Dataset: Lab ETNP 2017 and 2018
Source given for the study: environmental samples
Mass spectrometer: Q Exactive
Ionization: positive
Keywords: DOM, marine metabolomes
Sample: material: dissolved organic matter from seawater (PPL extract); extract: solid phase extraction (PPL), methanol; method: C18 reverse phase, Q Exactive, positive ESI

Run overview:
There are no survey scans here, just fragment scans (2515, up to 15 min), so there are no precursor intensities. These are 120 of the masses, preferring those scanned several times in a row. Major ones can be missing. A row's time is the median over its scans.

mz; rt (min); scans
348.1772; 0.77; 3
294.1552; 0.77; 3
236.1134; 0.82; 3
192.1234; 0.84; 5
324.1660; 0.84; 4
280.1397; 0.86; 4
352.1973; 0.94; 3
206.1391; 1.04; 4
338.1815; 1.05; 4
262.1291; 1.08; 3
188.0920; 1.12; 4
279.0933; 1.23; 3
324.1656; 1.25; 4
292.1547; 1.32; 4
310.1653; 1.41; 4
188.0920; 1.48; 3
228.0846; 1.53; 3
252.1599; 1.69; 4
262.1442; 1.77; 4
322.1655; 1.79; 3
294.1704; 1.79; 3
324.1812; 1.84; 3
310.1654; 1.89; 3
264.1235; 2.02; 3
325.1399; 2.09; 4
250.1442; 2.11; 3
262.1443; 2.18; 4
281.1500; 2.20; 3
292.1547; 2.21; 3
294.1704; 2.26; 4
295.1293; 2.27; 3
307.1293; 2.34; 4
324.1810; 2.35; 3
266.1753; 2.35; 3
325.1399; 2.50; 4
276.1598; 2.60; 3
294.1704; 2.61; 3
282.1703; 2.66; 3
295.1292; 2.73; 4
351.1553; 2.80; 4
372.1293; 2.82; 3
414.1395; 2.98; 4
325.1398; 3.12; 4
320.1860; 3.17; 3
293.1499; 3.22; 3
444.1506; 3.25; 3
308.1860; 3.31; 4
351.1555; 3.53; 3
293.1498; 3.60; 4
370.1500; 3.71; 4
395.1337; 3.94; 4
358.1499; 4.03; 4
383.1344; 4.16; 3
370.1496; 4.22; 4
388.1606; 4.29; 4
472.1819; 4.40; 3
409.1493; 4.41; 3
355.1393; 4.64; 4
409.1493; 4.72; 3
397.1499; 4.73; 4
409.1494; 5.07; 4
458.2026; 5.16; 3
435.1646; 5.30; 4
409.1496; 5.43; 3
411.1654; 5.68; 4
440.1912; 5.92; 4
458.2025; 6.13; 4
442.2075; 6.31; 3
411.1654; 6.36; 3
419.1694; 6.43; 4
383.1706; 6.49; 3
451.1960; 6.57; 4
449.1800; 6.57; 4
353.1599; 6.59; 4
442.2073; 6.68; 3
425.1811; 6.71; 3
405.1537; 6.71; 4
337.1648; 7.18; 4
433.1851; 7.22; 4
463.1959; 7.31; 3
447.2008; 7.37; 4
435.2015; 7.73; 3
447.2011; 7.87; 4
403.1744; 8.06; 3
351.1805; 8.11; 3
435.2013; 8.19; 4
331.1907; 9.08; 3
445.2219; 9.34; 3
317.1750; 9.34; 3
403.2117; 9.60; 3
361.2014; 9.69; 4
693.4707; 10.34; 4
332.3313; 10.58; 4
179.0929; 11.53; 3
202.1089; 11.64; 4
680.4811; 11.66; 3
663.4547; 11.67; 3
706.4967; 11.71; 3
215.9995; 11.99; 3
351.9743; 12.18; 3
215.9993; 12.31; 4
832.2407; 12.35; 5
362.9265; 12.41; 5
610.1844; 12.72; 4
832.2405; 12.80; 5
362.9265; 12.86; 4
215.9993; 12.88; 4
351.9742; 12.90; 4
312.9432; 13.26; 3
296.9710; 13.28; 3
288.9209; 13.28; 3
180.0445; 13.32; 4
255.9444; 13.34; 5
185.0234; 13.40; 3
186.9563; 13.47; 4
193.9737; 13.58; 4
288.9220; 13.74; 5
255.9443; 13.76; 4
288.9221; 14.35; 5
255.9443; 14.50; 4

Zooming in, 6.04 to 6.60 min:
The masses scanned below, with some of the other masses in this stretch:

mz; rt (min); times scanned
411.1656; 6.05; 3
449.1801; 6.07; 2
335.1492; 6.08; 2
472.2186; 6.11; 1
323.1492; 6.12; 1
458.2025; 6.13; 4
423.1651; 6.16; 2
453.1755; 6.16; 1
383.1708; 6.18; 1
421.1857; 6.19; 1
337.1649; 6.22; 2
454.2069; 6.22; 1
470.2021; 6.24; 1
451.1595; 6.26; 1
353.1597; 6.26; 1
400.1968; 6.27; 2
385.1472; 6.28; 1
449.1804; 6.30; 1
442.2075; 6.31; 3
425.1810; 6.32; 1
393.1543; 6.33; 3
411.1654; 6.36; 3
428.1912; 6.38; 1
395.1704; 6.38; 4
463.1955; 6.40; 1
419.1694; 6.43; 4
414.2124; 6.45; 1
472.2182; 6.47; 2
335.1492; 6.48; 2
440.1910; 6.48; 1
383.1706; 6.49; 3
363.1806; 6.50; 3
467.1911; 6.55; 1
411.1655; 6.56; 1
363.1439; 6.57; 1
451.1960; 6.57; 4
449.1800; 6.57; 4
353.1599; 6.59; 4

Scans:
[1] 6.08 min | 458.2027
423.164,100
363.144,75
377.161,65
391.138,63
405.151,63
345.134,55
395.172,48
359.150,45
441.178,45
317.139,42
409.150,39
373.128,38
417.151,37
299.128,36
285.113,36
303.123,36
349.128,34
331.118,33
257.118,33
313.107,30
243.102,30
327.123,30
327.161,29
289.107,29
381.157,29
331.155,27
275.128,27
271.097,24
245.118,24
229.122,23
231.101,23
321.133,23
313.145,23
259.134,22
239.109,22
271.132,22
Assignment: Ion C21H32NO10+, likely [M+NH4]+ of C21H28O10; structure open.
Assigned peaks:
- 229.122: C15H17O2+
- 231.101: C14H15O3+
- 243.102: C15H15O3+
- 245.118: C15H17O3+
- 275.128: C16H19O4+
- 299.128: C18H19O4+
- 313.107: C18H17O5+
- 313.145: C19H21O4+
- 317.139: C18H21O5+
- 321.133: C17H21O6+
- 327.123: C19H19O5+
- 327.161: C20H23O4+
- 331.118: C18H19O6+
- 331.155: C19H23O5+
- 345.134: C19H21O6+
- 349.128: C18H21O7+
- 359.150: C20H23O6+
- 363.144: C19H23O7+
- 373.128: C20H21O7+
- 377.161: C20H25O7+
- 391.138: C20H23O8+
- 395.172: C20H27O8+ (loss of CH5NO2)
- 409.150: C20H25O9+

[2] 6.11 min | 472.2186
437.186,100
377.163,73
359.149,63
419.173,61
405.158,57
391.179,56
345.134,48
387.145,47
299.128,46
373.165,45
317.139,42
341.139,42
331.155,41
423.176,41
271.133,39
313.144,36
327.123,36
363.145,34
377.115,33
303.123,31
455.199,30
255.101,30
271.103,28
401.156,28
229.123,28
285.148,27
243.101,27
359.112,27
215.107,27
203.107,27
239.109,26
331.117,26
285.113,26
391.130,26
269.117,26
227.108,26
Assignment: Ion C22H34NO10+, likely [M+NH4]+ of C22H30O10; structure open.

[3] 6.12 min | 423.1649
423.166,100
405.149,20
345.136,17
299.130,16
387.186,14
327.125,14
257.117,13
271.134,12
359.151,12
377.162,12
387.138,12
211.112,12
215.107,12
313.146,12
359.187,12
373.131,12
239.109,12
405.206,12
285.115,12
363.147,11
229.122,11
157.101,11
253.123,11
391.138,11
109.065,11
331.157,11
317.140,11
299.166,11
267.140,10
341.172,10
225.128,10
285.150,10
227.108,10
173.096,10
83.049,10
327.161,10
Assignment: Ion C21H27O9+, likely [M+H]+ of C21H26O9; structure open.

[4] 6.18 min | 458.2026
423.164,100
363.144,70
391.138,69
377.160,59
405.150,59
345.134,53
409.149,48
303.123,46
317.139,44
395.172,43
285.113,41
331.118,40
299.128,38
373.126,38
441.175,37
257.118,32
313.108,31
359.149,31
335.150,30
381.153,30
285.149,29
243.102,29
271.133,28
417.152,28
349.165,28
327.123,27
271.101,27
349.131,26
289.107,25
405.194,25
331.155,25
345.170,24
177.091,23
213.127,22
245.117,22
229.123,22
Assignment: Ion C21H32NO10+, likely [M+NH4]+ of C21H28O10; structure open.
Assigned peaks:
- 177.091: C11H13O2+
- 213.127: C15H17O+
- 229.123: C15H17O2+
- 243.102: C15H15O3+
- 245.117: C15H17O3+
- 285.149: C18H21O3+
- 299.128: C18H19O4+
- 313.108: C18H17O5+
- 317.139: C18H21O5+
- 327.123: C19H19O5+
- 331.118: C18H19O6+
- 331.155: C19H23O5+
- 335.150: C18H23O6+
- 345.134: C19H21O6+
- 345.170: C20H25O5+
- 349.165: C19H25O6+
- 359.149: C20H23O6+
- 363.144: C19H23O7+
- 377.160: C20H25O7+
- 395.172: C20H27O8+ (loss of CH5NO2)
- 409.149: C20H25O9+
- 441.175: C21H29O10+ (loss of NH3)

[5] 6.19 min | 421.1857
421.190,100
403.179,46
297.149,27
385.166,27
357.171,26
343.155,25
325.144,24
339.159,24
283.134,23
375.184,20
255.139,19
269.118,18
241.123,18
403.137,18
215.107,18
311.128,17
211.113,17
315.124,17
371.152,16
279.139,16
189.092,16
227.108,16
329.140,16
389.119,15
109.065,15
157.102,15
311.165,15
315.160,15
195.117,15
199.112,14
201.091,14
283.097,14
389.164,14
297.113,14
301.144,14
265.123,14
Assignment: Ion C22H29O8+, likely [M+H]+ of C22H28O8; structure open.
Assigned peaks:
- 109.065: C7H9O+
- 157.102: C12H13+
- 189.092: C12H13O2+
- 195.117: C15H15+
- 199.112: C14H15O+
- 201.091: C13H13O2+
- 211.113: C15H15O+
- 215.107: C14H15O2+
- 241.123: C16H17O2+
- 255.139: C17H19O2+
- 269.118: C17H17O3+
- 279.139: C19H19O2+
- 283.134: C18H19O3+
- 297.149: C19H21O3+
- 301.144: C18H21O4+
- 311.128: C19H19O4+
- 311.165: C20H23O3+
- 315.124: C18H19O5+
- 315.160: C19H23O4+
- 325.144: C20H21O4+
- 329.140: C19H21O5+ (loss of C3H8O3)
- 339.159: C21H23O4+
- 343.155: C20H23O5+ (loss of C2H6O3)
- 357.171: C21H25O5+ (loss of CH2O2 + H2O)
- 385.166: C22H25O6+ (loss of 2 H2O)
- 421.190: C22H29O8+ (precursor)

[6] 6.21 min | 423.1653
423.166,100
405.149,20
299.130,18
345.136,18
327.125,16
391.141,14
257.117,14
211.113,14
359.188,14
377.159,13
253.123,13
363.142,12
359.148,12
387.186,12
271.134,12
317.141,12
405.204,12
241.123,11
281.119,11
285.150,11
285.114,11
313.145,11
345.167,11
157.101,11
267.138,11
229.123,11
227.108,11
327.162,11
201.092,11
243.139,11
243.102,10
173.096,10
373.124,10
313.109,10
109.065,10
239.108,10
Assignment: The ion is C21H27O9+.

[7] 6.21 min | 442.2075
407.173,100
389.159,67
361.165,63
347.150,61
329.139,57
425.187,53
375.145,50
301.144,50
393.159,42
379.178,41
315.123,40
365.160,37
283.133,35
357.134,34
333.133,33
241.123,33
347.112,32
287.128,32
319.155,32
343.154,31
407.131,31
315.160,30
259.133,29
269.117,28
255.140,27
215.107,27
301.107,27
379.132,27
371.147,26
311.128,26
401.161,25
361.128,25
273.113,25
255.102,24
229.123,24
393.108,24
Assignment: Ion C21H32NO9+, likely [M+NH4]+ of C21H28O9; structure open.
Assigned peaks:
- 215.107: C14H15O2+
- 229.123: C15H17O2+
- 241.123: C16H17O2+
- 259.133: C16H19O3+
- 283.133: C18H19O3+
- 301.144: C18H21O4+
- 311.128: C19H19O4+
- 315.123: C18H19O5+
- 315.160: C19H23O4+
- 319.155: C18H23O5+
- 329.139: C19H21O5+
- 333.133: C18H21O6+
- 343.154: C20H23O5+
- 347.112: C18H19O7+
- 347.150: C19H23O6+
- 357.134: C20H21O6+
- 361.128: C19H21O7+
- 361.165: C20H25O6+
- 365.160: C19H25O7+ (loss of C2H7NO2)
- 375.145: C20H23O7+
- 389.159: C21H25O7+ (loss of 2 H2O + NH3)

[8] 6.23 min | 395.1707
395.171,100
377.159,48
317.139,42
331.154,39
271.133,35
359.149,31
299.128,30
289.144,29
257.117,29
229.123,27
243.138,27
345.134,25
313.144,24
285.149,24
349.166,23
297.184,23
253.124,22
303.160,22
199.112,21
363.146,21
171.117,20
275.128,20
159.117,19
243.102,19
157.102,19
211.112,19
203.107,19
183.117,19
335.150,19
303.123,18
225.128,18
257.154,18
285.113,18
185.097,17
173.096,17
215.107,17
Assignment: Ion C20H27O8+, likely [M+H]+ of C20H26O8; structure open.
Assigned peaks:
- 157.102: C12H13+
- 159.117: C12H15+
- 171.117: C13H15+
- 173.096: C12H13O+
- 183.117: C14H15+
- 185.097: C13H13O+
- 199.112: C14H15O+
- 203.107: C13H15O2+
- 211.112: C15H15O+
- 215.107: C14H15O2+
- 225.128: C16H17O+
- 229.123: C15H17O2+
- 243.102: C15H15O3+
- 243.138: C16H19O2+
- 253.124: C17H17O2+
- 257.117: C16H17O3+
- 257.154: C17H21O2+
- 271.133: C17H19O3+
- 275.128: C16H19O4+
- 285.113: C17H17O4+
- 285.149: C18H21O3+
- 289.144: C17H21O4+
- 299.128: C18H19O4+
- 303.123: C17H19O5+ (loss of C3H8O3)
- 303.160: C18H23O4+ (loss of C2H4O4)
- 313.144: C19H21O4+
- 317.139: C18H21O5+ (loss of C2H6O3)
- 331.154: C19H23O5+ (loss of CH2O2 + H2O)
- 335.150: C18H23O6+ (loss of C2H4O2)
- 345.134: C19H21O6+
- 349.166: C19H25O6+ (loss of CH2O2)
- 359.149: C20H23O6+ (loss of 2 H2O)
- 363.146: C19H23O7+ (loss of CH4O)
- 395.171: C20H27O8+ (precursor)

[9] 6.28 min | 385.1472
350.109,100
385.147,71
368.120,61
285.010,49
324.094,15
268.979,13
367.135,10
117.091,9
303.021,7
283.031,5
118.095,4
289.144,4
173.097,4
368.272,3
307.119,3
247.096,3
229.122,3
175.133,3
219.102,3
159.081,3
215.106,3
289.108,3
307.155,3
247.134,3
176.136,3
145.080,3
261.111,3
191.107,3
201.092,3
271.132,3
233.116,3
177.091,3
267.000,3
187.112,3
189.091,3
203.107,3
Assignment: The ion is C16H26NaO9+. This scan alone may not settle the call.

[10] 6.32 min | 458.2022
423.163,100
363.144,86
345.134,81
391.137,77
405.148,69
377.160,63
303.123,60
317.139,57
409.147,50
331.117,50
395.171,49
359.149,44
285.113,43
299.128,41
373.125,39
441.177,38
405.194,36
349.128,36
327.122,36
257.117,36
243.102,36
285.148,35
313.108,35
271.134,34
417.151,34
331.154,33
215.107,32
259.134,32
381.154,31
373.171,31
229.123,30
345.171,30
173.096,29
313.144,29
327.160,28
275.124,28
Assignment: Ion C21H32NO10+, likely [M+NH4]+ of C21H28O10; structure open.
Assigned peaks:
- 173.096: C12H13O+
- 215.107: C14H15O2+
- 229.123: C15H17O2+
- 243.102: C15H15O3+
- 259.134: C16H19O3+
- 285.148: C18H21O3+
- 299.128: C18H19O4+
- 313.108: C18H17O5+
- 313.144: C19H21O4+
- 317.139: C18H21O5+
- 327.122: C19H19O5+
- 327.160: C20H23O4+
- 331.117: C18H19O6+
- 331.154: C19H23O5+
- 345.134: C19H21O6+
- 345.171: C20H25O5+
- 349.128: C18H21O7+
- 359.149: C20H23O6+
- 363.144: C19H23O7+
- 377.160: C20H25O7+
- 381.154: C19H25O8+ (loss of C2H7NO2)
- 395.171: C20H27O8+ (loss of CH5NO2)
- 441.177: C21H29O10+ (loss of NH3)

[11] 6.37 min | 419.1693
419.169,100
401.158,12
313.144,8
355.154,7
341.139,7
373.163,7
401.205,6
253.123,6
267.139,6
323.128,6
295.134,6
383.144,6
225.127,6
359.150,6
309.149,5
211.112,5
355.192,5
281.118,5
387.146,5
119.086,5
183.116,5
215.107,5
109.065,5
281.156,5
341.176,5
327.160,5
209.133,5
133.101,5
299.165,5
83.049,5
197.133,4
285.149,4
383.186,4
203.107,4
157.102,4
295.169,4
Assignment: Reads as metal adduct ion.

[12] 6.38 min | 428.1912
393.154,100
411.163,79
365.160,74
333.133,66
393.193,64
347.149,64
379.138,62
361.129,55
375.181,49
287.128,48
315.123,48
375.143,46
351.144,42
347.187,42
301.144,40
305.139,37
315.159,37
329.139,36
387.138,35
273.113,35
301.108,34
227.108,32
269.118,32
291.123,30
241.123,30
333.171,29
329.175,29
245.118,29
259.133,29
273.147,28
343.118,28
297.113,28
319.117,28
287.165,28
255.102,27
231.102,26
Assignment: Ion C20H30NO9+, likely [M+NH4]+ of C20H26O9; structure open.
Assigned peaks:
- 227.108: C15H15O2+
- 231.102: C14H15O3+
- 245.118: C15H17O3+
- 259.133: C16H19O3+
- 269.118: C17H17O3+
- 287.128: C17H19O4+
- 287.165: C18H23O3+
- 291.123: C16H19O5+
- 297.113: C18H17O4+
- 301.108: C17H17O5+
- 301.144: C18H21O4+
- 305.139: C17H21O5+
- 315.123: C18H19O5+
- 315.159: C19H23O4+
- 319.117: C17H19O6+
- 329.139: C19H21O5+
- 333.133: C18H21O6+
- 333.171: C19H25O5+ (loss of CH5NO4)
- 343.118: C19H19O6+
- 347.149: C19H23O6+
- 351.144: C18H23O7+ (loss of C2H7NO2)
- 361.129: C19H21O7+
- 365.160: C19H25O7+ (loss of CH5NO2)

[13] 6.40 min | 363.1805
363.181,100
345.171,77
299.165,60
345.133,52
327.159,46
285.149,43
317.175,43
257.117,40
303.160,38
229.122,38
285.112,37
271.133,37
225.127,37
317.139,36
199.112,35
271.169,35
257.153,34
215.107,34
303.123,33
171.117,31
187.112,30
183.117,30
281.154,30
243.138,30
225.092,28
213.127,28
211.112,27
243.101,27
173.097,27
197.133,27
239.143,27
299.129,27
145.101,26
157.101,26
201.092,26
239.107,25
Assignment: Ion C20H27O6+, likely [M+H]+ of C20H26O6; structure open.
Assigned peaks:
- 145.101: C11H13+
- 157.101: C12H13+
- 171.117: C13H15+
- 173.097: C12H13O+
- 183.117: C14H15+
- 187.112: C13H15O+
- 197.133: C15H17+
- 199.112: C14H15O+
- 201.092: C13H13O2+
- 211.112: C15H15O+
- 213.127: C15H17O+
- 215.107: C14H15O2+
- 225.127: C16H17O+
- 229.122: C15H17O2+
- 239.143: C17H19O+
- 243.101: C15H15O3+
- 243.138: C16H19O2+
- 257.117: C16H17O3+
- 257.153: C17H21O2+
- 271.133: C17H19O3+ (loss of C3H8O3)
- 271.169: C18H23O2+ (loss of C2H4O4)
- 281.154: C19H21O2+
- 285.112: C17H17O4+
- 285.149: C18H21O3+ (loss of C2H6O3)
- 299.129: C18H19O4+
- 299.165: C19H23O3+ (loss of CH2O2 + H2O)
- 303.123: C17H19O5+ (loss of C3H8O)
- 303.160: C18H23O4+ (loss of C2H4O2)
- 317.139: C18H21O5+ (loss of C2H6O)
- 317.175: C19H25O4+ (loss of CH2O2)
- 327.159: C20H23O4+ (loss of 2 H2O)
- 345.171: C20H25O5+ (loss of H2O)
- 363.181: C20H27O6+ (precursor)

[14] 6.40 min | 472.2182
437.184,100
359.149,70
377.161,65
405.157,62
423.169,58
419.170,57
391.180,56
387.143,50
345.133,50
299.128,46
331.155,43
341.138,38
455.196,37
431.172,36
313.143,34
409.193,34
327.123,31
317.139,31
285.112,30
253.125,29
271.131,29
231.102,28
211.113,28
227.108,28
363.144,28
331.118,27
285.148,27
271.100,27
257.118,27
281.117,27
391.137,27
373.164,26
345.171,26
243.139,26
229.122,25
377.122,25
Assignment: Ion C22H34NO10+, likely [M+NH4]+ of C22H30O10; structure open.

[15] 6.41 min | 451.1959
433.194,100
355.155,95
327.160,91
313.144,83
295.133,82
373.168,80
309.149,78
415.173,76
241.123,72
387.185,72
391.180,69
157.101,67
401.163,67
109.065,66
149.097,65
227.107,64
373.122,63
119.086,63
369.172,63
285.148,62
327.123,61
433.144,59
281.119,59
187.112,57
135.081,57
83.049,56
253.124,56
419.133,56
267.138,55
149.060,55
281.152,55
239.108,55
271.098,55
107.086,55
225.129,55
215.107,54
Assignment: Ion C23H31O9+, likely [M+H]+ of C23H30O9; structure open. This scan alone may not settle the call.
Assigned peaks:
- 83.049: C5H7O+
- 107.086: C8H11+
- 109.065: C7H9O+
- 119.086: C9H11+
- 135.081: C9H11O+
- 149.060: C9H9O2+
- 149.097: C10H13O+
- 157.101: C12H13+
- 187.112: C13H15O+
- 215.107: C14H15O2+
- 225.129: C16H17O+
- 227.107: C15H15O2+
- 239.108: C16H15O2+
- 241.123: C16H17O2+
- 267.138: C18H19O2+
- 271.098: C16H15O4+
- 285.148: C18H21O3+
- 309.149: C20H21O3+
- 313.144: C19H21O4+
- 327.160: C20H23O4+
- 355.155: C21H23O5+

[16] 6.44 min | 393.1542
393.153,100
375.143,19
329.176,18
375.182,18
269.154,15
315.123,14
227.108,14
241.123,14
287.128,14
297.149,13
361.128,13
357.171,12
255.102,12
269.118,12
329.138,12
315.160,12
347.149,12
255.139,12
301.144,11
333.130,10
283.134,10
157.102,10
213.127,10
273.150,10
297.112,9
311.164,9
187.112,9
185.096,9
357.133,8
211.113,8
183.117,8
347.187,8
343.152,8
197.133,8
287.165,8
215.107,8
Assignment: Ion C20H25O8+, likely [M+H]+ of C20H24O8; structure open.
Candidates for C20H24O8 [M+H]+, with the chance of each:
- COC(=O)C(C)C1OC(=O)C=C2C1C(O)C1OC(=O)C3(C)CC4OC4C2(C)C13 (in silico) (0.11)
- COC(=O)C(C)c1oc(=O)cc2c1CC1OC(=O)C3(C)C(O)C(C)OC2(C)C13 (0.06)
- CC1C(=O)OC2CC34C5CC(C(C)(C)C)C36C(OC(=O)C6O)OC4(C(=O)O5)C21 (0.04)
- something else (0.79)
Assigned peaks:
- 157.102: C12H13+
- 183.117: C14H15+
- 185.096: C13H13O+
- 187.112: C13H15O+
- 197.133: C15H17+
- 211.113: C15H15O+
- 213.127: C15H17O+
- 215.107: C14H15O2+
- 227.108: C15H15O2+
- 241.123: C16H17O2+
- 255.102: C16H15O3+
- 255.139: C17H19O2+
- 269.118: C17H17O3+
- 269.154: C18H21O2+
- 273.150: C17H21O3+
- 283.134: C18H19O3+
- 287.128: C17H19O4+
- 287.165: C18H23O3+
- 297.112: C18H17O4+
- 297.149: C19H21O3+ (loss of CH4O5)
- 301.144: C18H21O4+ (loss of C2H4O4)
- 315.123: C18H19O5+ (loss of C2H6O3)
- 315.160: C19H23O4+ (loss of CH2O4)
- 329.138: C19H21O5+ (loss of CH2O2 + H2O)
- 347.149: C19H23O6+ (loss of CH2O2)
- 361.128: C19H21O7+ (loss of CH4O)
- 375.143: C20H23O7+ (loss of H2O)
- 393.153: C20H25O8+ (precursor)

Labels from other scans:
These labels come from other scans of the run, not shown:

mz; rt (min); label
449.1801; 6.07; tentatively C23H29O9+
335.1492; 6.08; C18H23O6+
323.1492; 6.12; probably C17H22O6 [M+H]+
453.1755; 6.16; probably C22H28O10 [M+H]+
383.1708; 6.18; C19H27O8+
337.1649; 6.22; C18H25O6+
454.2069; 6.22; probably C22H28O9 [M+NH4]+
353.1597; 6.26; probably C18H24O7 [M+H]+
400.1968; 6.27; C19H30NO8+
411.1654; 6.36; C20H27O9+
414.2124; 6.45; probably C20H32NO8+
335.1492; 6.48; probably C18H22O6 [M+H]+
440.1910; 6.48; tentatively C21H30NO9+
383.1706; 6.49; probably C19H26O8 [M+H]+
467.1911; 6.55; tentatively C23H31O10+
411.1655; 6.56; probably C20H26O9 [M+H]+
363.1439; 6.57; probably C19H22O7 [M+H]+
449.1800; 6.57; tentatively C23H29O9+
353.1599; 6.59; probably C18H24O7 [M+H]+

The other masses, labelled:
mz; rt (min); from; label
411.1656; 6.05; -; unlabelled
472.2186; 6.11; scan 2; probably C22H30O10 [M+NH4]+
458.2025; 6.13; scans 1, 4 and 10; probably C21H28O10 [M+NH4]+
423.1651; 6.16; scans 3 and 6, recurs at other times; probably C21H26O9 [M+H]+ (perhaps background, or a peak's tail)
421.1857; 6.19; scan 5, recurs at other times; probably C22H28O8 [M+H]+ (perhaps background, or a peak's tail)
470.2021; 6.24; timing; probably [M+NH4]+ of the molecule that gives 453.1755 (C22H28O10)
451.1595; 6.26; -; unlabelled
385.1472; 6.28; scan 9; probably C16H26NaO9+
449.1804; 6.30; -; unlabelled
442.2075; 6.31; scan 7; probably C21H28O9 [M+NH4]+
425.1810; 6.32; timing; probably [M+H]+ of the molecule that gives 442.2075 (C21H28O9)
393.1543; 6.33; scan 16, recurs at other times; probably C20H24O8 [M+H]+ (perhaps background, or a peak's tail)
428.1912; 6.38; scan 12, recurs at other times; probably C20H26O9 [M+NH4]+ (perhaps background, or a peak's tail)
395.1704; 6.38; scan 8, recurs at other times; probably C20H26O8 [M+H]+ (perhaps background, or a peak's tail)
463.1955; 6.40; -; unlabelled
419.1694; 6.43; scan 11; probably a metal adduct ion
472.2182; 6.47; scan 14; probably C22H30O10 [M+NH4]+
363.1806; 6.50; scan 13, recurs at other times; probably C20H26O6 [M+H]+ (perhaps background, or a peak's tail)
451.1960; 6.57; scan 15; probably C23H30O9 [M+H]+

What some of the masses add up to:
- At 6.16 min, 2 masses probably come from one molecule, C22H28O10: 453.1755 [M+H]+ and 470.2021 [M+NH4]+.
- At 6.31 min, 2 masses probably come from one molecule, C21H28O9: 442.2075 [M+NH4]+ and 425.1810 [M+H]+.